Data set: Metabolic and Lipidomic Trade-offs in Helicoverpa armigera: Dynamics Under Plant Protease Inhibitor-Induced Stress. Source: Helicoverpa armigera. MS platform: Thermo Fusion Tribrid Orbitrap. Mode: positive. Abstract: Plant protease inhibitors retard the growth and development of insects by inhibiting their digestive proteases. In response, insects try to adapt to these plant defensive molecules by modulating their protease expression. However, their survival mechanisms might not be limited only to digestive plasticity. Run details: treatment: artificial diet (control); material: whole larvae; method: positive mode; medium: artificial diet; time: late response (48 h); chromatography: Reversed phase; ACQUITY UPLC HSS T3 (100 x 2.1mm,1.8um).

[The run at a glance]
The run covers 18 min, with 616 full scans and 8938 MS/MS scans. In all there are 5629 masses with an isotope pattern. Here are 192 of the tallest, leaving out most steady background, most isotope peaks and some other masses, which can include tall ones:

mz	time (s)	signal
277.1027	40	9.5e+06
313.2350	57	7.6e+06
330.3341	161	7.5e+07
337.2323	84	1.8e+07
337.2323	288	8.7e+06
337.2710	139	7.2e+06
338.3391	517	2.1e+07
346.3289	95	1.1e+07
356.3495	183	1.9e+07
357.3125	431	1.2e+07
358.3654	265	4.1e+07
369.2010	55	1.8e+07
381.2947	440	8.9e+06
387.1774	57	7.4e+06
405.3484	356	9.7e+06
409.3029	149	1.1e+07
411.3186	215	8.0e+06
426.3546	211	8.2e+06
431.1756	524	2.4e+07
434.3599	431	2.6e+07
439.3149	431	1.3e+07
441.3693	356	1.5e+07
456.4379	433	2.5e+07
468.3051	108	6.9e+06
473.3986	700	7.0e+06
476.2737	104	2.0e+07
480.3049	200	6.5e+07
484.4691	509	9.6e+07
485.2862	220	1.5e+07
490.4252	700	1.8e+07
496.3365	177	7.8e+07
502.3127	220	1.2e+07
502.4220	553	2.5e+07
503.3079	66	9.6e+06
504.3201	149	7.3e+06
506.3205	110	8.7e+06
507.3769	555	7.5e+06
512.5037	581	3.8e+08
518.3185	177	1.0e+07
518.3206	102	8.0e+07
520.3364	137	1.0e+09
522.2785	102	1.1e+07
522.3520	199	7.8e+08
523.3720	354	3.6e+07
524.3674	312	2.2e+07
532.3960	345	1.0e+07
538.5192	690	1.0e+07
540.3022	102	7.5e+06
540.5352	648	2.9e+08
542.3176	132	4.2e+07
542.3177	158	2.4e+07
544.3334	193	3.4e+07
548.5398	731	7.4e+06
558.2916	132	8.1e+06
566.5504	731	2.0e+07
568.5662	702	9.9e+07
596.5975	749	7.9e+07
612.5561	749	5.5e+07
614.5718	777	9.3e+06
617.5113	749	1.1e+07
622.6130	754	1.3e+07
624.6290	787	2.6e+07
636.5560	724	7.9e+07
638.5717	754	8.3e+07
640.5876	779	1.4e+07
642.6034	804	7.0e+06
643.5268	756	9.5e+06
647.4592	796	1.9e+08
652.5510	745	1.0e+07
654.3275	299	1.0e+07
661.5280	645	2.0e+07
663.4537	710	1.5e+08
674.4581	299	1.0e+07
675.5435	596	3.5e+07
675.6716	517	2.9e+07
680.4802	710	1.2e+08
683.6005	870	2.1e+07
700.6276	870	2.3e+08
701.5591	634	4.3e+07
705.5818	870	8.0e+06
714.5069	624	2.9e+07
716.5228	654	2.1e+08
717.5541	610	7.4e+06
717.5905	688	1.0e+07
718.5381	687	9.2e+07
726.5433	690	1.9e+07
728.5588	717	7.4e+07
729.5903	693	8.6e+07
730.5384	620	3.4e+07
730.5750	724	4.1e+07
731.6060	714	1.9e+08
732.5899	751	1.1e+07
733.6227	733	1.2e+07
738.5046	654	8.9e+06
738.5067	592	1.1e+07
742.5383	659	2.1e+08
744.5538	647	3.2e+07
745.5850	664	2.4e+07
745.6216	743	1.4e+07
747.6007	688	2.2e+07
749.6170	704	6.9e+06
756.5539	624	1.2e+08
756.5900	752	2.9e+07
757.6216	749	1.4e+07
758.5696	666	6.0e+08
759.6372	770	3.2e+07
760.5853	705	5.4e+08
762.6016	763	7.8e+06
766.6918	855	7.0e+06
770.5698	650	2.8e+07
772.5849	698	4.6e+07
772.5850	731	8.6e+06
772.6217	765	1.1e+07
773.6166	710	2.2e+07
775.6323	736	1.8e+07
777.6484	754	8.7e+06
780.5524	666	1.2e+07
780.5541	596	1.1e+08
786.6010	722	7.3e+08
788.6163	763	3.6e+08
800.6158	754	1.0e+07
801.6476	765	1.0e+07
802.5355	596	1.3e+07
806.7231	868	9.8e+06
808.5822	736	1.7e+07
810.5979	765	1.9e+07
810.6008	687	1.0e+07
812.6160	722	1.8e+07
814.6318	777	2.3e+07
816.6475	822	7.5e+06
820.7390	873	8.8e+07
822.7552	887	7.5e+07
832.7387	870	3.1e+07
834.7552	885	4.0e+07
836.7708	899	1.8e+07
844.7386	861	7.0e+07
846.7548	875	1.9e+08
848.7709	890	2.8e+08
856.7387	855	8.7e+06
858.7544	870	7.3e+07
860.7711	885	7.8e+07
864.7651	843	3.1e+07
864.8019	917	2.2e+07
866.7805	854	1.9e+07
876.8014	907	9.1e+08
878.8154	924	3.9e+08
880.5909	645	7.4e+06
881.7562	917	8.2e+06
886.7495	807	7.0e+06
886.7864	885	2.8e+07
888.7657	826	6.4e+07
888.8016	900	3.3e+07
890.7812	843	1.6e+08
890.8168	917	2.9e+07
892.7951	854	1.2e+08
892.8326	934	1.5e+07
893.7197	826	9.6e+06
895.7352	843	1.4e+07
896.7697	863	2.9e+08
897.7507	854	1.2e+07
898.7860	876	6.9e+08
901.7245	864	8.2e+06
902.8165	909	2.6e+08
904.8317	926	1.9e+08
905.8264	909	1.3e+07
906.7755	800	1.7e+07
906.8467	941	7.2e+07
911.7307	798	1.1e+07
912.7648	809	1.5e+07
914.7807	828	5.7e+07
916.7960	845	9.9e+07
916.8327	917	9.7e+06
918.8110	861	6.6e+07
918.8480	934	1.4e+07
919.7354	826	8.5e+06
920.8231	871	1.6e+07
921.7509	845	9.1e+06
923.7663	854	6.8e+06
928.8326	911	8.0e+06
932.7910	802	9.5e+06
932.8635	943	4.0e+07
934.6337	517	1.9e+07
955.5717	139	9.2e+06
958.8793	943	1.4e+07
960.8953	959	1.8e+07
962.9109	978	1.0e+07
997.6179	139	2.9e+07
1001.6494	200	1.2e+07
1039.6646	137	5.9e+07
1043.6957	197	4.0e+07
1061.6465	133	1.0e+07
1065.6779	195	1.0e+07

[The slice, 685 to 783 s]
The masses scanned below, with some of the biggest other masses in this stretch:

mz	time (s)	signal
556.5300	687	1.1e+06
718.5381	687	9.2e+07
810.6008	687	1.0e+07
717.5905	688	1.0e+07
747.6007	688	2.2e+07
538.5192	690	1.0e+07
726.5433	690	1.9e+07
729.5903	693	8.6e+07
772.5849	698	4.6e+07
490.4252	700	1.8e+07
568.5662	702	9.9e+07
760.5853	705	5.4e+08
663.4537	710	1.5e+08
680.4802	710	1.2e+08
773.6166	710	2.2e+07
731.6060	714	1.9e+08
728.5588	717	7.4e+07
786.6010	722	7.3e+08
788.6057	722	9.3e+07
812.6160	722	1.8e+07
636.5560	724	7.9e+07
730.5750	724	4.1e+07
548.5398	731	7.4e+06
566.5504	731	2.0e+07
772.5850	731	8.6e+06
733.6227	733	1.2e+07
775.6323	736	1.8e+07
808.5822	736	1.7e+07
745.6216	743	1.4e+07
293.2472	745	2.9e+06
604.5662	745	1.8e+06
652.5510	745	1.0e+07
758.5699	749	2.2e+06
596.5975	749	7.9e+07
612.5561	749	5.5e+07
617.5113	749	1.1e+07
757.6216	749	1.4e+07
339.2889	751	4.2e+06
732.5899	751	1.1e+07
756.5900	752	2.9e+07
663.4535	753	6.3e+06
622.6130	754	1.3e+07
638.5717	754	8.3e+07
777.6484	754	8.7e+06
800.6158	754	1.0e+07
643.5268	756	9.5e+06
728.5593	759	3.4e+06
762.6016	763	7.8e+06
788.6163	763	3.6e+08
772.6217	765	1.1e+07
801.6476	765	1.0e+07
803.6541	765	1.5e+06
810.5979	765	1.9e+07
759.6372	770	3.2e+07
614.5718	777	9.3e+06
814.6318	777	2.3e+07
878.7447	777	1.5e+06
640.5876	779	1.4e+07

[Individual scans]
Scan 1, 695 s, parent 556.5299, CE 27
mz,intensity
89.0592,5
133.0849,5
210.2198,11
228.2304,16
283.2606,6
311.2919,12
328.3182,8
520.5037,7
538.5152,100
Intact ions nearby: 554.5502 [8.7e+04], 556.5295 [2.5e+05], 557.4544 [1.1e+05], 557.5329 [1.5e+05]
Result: A weak lead: Cer 34:0;O3, C34H69NO4, [M+H]+. Confidence 0.65.
Peak assignments:
- 538.5152: C34H68NO3+ (loss of H2O)
- 520.5037: C34H66NO2+ (loss of 2 H2O)
- 328.3182: C20H42NO2+
- 311.2919: C20H39O2+
- 283.2606: C18H35O2+
- 228.2304: C14H30NO+
- 210.2198: C14H28N+

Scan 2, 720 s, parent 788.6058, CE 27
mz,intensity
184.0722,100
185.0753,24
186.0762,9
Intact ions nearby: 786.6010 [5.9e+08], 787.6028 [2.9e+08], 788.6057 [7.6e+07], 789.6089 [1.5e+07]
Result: Best ion formula, uncertain: C44H85NO8P+. The selected precursor is its M+2 isotope peak. Confidence 0.73.

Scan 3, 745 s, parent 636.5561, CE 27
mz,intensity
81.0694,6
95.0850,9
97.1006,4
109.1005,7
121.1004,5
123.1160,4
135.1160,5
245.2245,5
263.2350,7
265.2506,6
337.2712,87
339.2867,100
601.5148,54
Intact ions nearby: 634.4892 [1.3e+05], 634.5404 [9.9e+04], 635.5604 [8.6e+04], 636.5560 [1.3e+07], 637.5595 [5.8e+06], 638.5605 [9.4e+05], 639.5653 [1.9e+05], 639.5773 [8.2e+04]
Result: The fragments point to diacylglycerol: DG 18:1_18:2, C39H70O5, [M+NH4]+.
Peak assignments:
- 601.5148: C39H69O4+ (loss of H2O + NH3)
- 339.2867: C21H39O3+
- 337.2712: C21H37O3+
- 265.2506: C18H33O+
- 263.2350: C18H31O+
- 245.2245: C18H29+
- 135.1160: C10H15+
- 123.1160: C9H15+
- 121.1004: C9H13+
- 109.1005: C8H13+
- 97.1006: C7H13+
- 95.0850: C7H11+
- 81.0694: C6H9+

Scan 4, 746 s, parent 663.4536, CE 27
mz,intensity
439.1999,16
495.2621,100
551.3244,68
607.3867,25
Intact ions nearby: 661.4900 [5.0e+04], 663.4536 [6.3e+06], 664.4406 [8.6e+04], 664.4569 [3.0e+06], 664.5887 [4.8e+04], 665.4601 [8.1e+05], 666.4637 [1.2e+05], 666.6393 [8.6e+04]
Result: [M+H]+ of Tris(2,4-di-tert-butylphenyl)phosphate (C42H63O4P); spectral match. CC(C)(C)c1ccc(OP(=O)(Oc2ccc(C(C)(C)C)cc2C(C)(C)C)Oc2ccc(C(C)(C)C)cc2C(C)(C)C)c(C(C)(C)C)c1. Class: Organic phosphoric acids and derivatives.
Peak assignments:
- 607.3867: C38H56O4P+ (loss of C4H8)
- 551.3244: C34H48O4P+ (loss of C8H16)
- 495.2621: C30H40O4P+ (loss of C12H24)
- 439.1999: C26H32O4P+

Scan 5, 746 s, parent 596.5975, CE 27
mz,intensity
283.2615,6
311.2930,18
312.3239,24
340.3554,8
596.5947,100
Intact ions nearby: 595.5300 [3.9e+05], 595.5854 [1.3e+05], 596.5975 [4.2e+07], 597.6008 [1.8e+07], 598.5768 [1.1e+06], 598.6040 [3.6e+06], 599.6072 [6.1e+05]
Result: The ion is C38H78NO3+. Confidence 1.00.
Peak assignments:
- 596.5947: C38H78NO3+ (precursor)
- 340.3554: C22H46NO+
- 312.3239: C20H42NO+
- 311.2930: C20H39O2+
- 283.2615: C18H35O2+

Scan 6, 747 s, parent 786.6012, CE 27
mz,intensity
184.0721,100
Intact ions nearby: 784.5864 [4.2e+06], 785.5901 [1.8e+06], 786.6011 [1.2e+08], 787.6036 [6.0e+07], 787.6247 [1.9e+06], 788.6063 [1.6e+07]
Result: The ion is C44H85NO8P+. Confidence 1.00.
Peak assignments:
- 184.0721: C5H15NO4P+

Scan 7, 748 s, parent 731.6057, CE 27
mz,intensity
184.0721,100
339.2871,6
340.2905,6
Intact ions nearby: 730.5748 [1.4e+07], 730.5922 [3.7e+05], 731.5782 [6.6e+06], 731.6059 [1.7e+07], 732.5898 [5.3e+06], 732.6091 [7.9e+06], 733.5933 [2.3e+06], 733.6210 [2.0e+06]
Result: SM 36:1;O2, C41H83N2O6P, [M+H]+; sphingomyelin by its class-specific fragments.
Peak assignments:
- 339.2871: C21H39O3+
- 184.0721: C5H15NO4P+

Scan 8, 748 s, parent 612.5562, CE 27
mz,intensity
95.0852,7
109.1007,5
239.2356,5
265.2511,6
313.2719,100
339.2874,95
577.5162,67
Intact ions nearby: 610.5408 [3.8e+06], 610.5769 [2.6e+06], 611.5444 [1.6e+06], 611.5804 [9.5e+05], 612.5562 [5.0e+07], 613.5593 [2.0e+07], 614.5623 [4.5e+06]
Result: The fragments point to diacylglycerol: DG 16:0_18:1, C37H70O5, [M+NH4]+.
Peak assignments:
- 577.5162: C37H69O4+ (loss of H2O + NH3)
- 339.2874: C21H39O3+
- 313.2719: C19H37O3+
- 265.2511: C18H33O+
- 239.2356: C16H31O+
- 109.1007: C8H13+
- 95.0852: C7H11+

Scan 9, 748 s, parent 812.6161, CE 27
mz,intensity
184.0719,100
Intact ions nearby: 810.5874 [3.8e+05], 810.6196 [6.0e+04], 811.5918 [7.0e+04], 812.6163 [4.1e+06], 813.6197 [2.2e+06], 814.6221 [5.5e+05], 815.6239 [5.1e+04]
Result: [M+H]+ of PC 38:3, C46H86NO8P. Confidence 0.96.
Peak assignments:
- 184.0719: C5H15NO4P+

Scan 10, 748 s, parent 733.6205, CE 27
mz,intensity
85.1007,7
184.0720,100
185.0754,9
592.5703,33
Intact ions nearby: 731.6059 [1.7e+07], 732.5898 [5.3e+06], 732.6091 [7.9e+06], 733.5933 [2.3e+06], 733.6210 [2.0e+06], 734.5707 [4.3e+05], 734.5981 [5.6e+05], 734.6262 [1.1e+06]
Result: [M+H]+ of SM 36:0;O2, C41H85N2O6P. Confidence 0.91.
Peak assignments:
- 184.0720: C5H15NO4P+
- 85.1007: C6H13+

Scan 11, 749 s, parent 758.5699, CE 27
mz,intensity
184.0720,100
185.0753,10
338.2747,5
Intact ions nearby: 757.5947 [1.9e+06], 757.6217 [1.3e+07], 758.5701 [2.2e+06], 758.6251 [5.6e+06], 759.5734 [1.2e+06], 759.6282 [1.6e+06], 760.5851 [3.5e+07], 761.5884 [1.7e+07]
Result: [M+H]+ of PC 34:2, C42H80NO8P. Confidence 0.98.
Peak assignments:
- 184.0720: C5H15NO4P+

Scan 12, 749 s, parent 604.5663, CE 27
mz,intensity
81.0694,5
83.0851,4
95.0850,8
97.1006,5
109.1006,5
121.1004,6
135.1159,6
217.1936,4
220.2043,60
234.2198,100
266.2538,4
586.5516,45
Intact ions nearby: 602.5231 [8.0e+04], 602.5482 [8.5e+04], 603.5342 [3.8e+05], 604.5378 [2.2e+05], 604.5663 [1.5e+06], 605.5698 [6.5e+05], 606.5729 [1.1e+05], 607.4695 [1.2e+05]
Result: C39H74NO3+; most likely C39H73NO3 as [M+H]+. No structure assigned. Confidence 0.98.
Peak assignments:
- 586.5516: C39H72NO2+ (loss of H2O)
- 234.2198: C16H28N+
- 220.2043: C15H26N+
- 217.1936: C16H25+
- 135.1159: C10H15+
- 121.1004: C9H13+
- 109.1006: C8H13+
- 97.1006: C7H13+
- 95.0850: C7H11+
- 83.0851: C6H11+
- 81.0694: C6H9+

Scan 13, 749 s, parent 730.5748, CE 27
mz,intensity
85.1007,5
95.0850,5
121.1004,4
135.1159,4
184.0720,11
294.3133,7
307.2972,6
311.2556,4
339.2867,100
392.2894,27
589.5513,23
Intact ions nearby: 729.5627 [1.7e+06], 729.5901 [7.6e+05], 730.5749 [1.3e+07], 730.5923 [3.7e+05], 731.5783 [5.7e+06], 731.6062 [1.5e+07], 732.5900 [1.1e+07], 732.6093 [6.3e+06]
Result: The ion is C41H81NO7P+. Confidence 0.99. Class: Glycerophospholipids.
Peak assignments:
- 589.5513: C39H73O3+ (loss of C2H8NO4P)
- 339.2867: C21H39O3+
- 311.2556: C19H35O3+
- 307.2972: C21H39O+
- 294.3133: C20H40N+
- 184.0720: C5H15NO4P+
- 135.1159: C10H15+
- 121.1004: C9H13+
- 95.0850: C7H11+
- 85.1007: C6H13+

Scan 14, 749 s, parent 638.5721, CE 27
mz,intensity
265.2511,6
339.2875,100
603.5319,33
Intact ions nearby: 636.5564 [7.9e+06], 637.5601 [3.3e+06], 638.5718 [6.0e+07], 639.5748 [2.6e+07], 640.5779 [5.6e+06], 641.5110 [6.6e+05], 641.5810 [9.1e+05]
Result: DG 18:1_18:1, C39H72O5, [M+NH4]+; diacylglycerol by its class-specific fragments. Double-bond positions are not determined.
Peak assignments:
- 603.5319: C39H71O4+ (loss of H2O + NH3)
- 339.2875: C21H39O3+
- 265.2511: C18H33O+

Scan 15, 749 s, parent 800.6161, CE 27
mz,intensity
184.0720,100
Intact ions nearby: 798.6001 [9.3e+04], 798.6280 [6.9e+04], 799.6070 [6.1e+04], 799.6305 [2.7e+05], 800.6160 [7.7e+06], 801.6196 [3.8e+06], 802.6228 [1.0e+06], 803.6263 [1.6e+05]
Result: C45H87NO8P+; most likely C45H86NO8P as [M+H]+. No structure assigned. Confidence 0.98. Class: Glycerophospholipids.
Peak assignments:
- 184.0720: C5H15NO4P+

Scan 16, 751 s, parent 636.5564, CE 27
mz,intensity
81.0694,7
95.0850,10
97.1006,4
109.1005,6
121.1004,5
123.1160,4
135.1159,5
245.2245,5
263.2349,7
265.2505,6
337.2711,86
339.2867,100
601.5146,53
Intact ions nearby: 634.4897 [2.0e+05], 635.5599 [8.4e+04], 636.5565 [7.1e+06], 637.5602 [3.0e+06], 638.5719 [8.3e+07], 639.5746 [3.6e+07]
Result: diacylglycerol; DG 18:1_18:2; C39H70O5; [M+NH4]+.
Peak assignments:
- 601.5146: C39H69O4+ (loss of H2O + NH3)
- 339.2867: C21H39O3+
- 337.2711: C21H37O3+
- 265.2505: C18H33O+
- 263.2349: C18H31O+
- 245.2245: C18H29+
- 135.1159: C10H15+
- 123.1160: C9H15+
- 121.1004: C9H13+
- 109.1005: C8H13+
- 97.1006: C7H13+
- 95.0850: C7H11+
- 81.0694: C6H9+

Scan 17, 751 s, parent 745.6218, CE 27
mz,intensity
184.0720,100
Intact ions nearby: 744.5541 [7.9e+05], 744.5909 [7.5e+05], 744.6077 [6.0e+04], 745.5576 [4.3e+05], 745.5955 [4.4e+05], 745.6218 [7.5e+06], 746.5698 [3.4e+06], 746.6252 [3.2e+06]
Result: C42H86N2O6P+; most likely C42H85N2O6P as [M+H]+. No structure assigned. Confidence 1.00.
Peak assignments:
- 184.0720: C5H15NO4P+

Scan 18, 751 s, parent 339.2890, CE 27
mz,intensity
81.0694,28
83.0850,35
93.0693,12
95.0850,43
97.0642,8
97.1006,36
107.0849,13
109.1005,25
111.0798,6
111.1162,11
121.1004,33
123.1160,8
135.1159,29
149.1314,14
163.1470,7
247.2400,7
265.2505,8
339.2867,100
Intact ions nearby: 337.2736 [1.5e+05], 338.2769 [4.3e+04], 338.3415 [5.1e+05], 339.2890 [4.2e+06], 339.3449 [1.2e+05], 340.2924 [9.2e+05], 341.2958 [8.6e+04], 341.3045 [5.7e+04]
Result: The ion is C21H39O3+. Confidence 1.00. Class: Glycerolipids. May be an in-source fragment.
Peak assignments:
- 339.2867: C21H39O3+ (precursor)
- 265.2505: C18H33O+ (loss of C3H6O2)
- 247.2400: C18H31+ (loss of C3H8O3)
- 163.1470: C12H19+ (loss of C9H20O3)
- 149.1314: C11H17+ (loss of C10H22O3)
- 135.1159: C10H15+
- 123.1160: C9H15+
- 121.1004: C9H13+
- 111.1162: C8H15+
- 111.0798: C7H11O+
- 109.1005: C8H13+
- 107.0849: C8H11+
- 97.1006: C7H13+
- 97.0642: C6H9O+
- 95.0850: C7H11+
- 93.0693: C7H9+
- 83.0850: C6H11+
- 81.0694: C6H9+

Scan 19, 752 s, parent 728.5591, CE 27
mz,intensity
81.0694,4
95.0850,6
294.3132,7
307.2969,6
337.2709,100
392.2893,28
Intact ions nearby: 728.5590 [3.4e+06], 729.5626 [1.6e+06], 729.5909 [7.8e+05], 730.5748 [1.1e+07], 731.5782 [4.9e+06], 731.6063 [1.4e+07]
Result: The ion is C41H79NO7P+. Confidence 1.00.
Peak assignments:
- 337.2709: C21H37O3+
- 307.2969: C21H39O+
- 294.3132: C20H40N+
- 95.0850: C7H11+
- 81.0694: C6H9+

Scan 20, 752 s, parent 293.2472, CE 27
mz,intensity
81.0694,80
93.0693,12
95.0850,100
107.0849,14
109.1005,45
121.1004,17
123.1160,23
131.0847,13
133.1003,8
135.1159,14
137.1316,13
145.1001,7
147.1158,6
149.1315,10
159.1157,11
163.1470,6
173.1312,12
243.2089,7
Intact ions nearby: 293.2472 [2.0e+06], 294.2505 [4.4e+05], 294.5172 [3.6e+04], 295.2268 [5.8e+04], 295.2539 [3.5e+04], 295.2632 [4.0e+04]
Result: C19H33O2+; most likely C19H32O2 as [M+H]+. No structure assigned. Confidence 0.93. Class: Fatty Acyls.
Peak assignments:
- 243.2089: C18H27+
- 163.1470: C12H19+ (loss of C7H14O2)
- 159.1157: C12H15+
- 149.1315: C11H17+ (loss of C8H16O2)
- 147.1158: C11H15+ (loss of C8H18O2)
- 145.1001: C11H13+
- 137.1316: C10H17+ (loss of C9H16O2)
- 135.1159: C10H15+ (loss of C9H18O2)
- 133.1003: C10H13+ (loss of C9H20O2)
- 131.0847: C10H11+
- 123.1160: C9H15+ (loss of C10H18O2)
- 121.1004: C9H13+ (loss of C10H20O2)
- 109.1005: C8H13+ (loss of C11H20O2)
- 107.0849: C8H11+ (loss of C11H22O2)
- 95.0850: C7H11+ (loss of C12H22O2)
- 93.0693: C7H9+
- 81.0694: C6H9+

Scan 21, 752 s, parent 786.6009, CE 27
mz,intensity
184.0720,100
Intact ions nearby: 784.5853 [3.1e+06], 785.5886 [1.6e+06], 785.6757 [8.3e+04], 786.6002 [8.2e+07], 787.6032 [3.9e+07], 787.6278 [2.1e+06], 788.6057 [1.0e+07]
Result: The ion is C44H85NO8P+. Confidence 1.00. Class: Glycerophospholipids.
Peak assignments:
- 184.0720: C5H15NO4P+

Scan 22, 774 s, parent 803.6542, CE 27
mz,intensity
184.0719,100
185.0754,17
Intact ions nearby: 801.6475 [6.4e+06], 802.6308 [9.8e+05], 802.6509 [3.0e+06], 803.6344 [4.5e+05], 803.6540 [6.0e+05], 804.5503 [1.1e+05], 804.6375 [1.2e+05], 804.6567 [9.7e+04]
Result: Best ion formula, uncertain: C45H92N2O7P+. Confidence 0.72.
Peak assignments:
- 184.0719: C5H15NO4P+

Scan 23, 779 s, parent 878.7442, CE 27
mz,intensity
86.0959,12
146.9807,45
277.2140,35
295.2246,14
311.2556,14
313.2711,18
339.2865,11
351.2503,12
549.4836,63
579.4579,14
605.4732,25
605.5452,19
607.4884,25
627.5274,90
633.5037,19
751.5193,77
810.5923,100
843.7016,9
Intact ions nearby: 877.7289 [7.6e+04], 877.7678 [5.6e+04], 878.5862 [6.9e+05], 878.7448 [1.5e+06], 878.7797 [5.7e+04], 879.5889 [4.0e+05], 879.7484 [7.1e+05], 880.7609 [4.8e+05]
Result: Fragments with one fitting formula: 86.0959 C5H12N+. Formula: undetermined. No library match.

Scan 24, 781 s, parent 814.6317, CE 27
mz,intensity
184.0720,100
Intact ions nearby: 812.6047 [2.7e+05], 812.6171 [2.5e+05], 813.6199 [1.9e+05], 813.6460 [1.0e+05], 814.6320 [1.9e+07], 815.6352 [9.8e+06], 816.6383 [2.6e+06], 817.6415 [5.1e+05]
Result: C46H89NO8P+; most likely C46H88NO8P as [M+H]+. No structure assigned. Confidence 0.92. Class: Glycerophospholipids.
Peak assignments:
- 184.0720: C5H15NO4P+

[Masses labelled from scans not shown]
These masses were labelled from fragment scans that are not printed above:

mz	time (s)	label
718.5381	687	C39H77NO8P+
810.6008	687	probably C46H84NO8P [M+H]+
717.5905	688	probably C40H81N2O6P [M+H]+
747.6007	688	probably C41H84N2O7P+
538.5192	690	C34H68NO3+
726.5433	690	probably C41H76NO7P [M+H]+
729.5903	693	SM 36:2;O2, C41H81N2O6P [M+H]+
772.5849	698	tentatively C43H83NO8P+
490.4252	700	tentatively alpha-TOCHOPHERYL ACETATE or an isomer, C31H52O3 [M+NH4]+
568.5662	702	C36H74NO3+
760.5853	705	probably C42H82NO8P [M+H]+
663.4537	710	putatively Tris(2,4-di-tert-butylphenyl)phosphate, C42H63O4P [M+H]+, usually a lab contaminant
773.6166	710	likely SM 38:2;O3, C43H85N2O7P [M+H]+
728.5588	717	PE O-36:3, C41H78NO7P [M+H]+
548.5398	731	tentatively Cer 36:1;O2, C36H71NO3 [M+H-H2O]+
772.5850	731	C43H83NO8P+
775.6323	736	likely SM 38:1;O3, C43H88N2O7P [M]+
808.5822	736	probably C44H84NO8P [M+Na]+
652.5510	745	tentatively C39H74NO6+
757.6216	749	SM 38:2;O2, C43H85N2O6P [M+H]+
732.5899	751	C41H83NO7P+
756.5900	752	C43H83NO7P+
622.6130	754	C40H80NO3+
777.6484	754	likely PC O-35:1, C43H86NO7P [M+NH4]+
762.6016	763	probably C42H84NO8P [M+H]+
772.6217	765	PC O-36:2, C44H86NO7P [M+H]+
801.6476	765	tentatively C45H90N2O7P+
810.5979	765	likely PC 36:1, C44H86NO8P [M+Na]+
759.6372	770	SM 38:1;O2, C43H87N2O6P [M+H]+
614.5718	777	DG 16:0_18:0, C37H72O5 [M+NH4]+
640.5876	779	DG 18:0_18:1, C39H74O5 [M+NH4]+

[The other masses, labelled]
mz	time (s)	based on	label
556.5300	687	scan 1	tentatively Cer 34:0;O3, C34H69NO4 [M+H]+
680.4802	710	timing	probably [M+NH4]+ of the molecule that gives 663.4537 (putatively Tris(2,4-di-tert-butylphenyl)phosphate), usually a lab contaminant
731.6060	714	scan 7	SM 36:1;O2, C41H83N2O6P [M+H]+
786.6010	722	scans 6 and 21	C44H85NO8P+
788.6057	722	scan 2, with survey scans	probably an isotope peak of 786.6010
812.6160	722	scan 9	PC 38:3, C46H86NO8P [M+H]+
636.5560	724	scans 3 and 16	DG 18:1_18:2, C39H70O5 [M+NH4]+
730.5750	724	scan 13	C41H81NO7P+
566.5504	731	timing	probably [M+H]+ of the molecule that gives 548.5398 (tentatively Cer 36:1;O2)
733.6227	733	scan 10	SM 36:0;O2, C41H85N2O6P [M+H]+
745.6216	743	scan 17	probably C42H85N2O6P [M+H]+
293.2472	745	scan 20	probably C19H32O2 [M+H]+
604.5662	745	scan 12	probably C39H73NO3 [M+H]+
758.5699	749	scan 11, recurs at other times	PC 34:2, C42H80NO8P [M+H]+ (perhaps background, or a peak's tail)
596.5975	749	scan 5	C38H78NO3+
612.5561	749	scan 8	DG 16:0_18:1, C37H70O5 [M+NH4]+
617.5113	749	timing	probably [M+Na]+ of the molecule that gives 612.5561 (DG 16:0_18:1)
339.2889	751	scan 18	C21H39O3+
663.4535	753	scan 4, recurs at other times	putatively Tris(2,4-di-tert-butylphenyl)phosphate, C42H63O4P [M+H]+, usually a lab contaminant (perhaps background, or a peak's tail)
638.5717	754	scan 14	DG 18:1_18:1, C39H72O5 [M+NH4]+
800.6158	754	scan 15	probably C45H86NO8P [M+H]+
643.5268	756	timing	probably [M+Na]+ of the molecule that gives 638.5717 (DG 18:1_18:1)
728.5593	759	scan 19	C41H79NO7P+
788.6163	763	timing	probably [M+H]+ of the molecule that gives 810.5979 (likely PC 36:1)
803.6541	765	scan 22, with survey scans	probably an isotope peak of 801.6476, and not the ion that its scan alone suggests
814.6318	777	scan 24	probably C46H88NO8P [M+H]+
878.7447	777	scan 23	no label

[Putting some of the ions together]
- At 710 s, 2 masses probably come from one molecule, putatively Tris(2,4-di-tert-butylphenyl)phosphate (C42H63O4P), usually a lab contaminant: 663.4537 [M+H]+ and 680.4802 [M+NH4]+.
- At 731 s, 2 masses probably come from one molecule, tentatively Cer 36:1;O2 (C36H71NO3): 548.5398 [M+H-H2O]+ and 566.5504 [M+H]+.
- At 749 s, 2 masses probably come from one molecule, DG 16:0_18:1 (C37H70O5): 612.5561 [M+NH4]+ and 617.5113 [M+Na]+.
- At 754 s, 2 masses probably come from one molecule, DG 18:1_18:1 (C39H72O5): 638.5717 [M+NH4]+ and 643.5268 [M+Na]+.
- At 765 s, 2 masses probably come from one molecule, likely PC 36:1 (C44H86NO8P): 810.5979 [M+Na]+ and 788.6163 [M+H]+.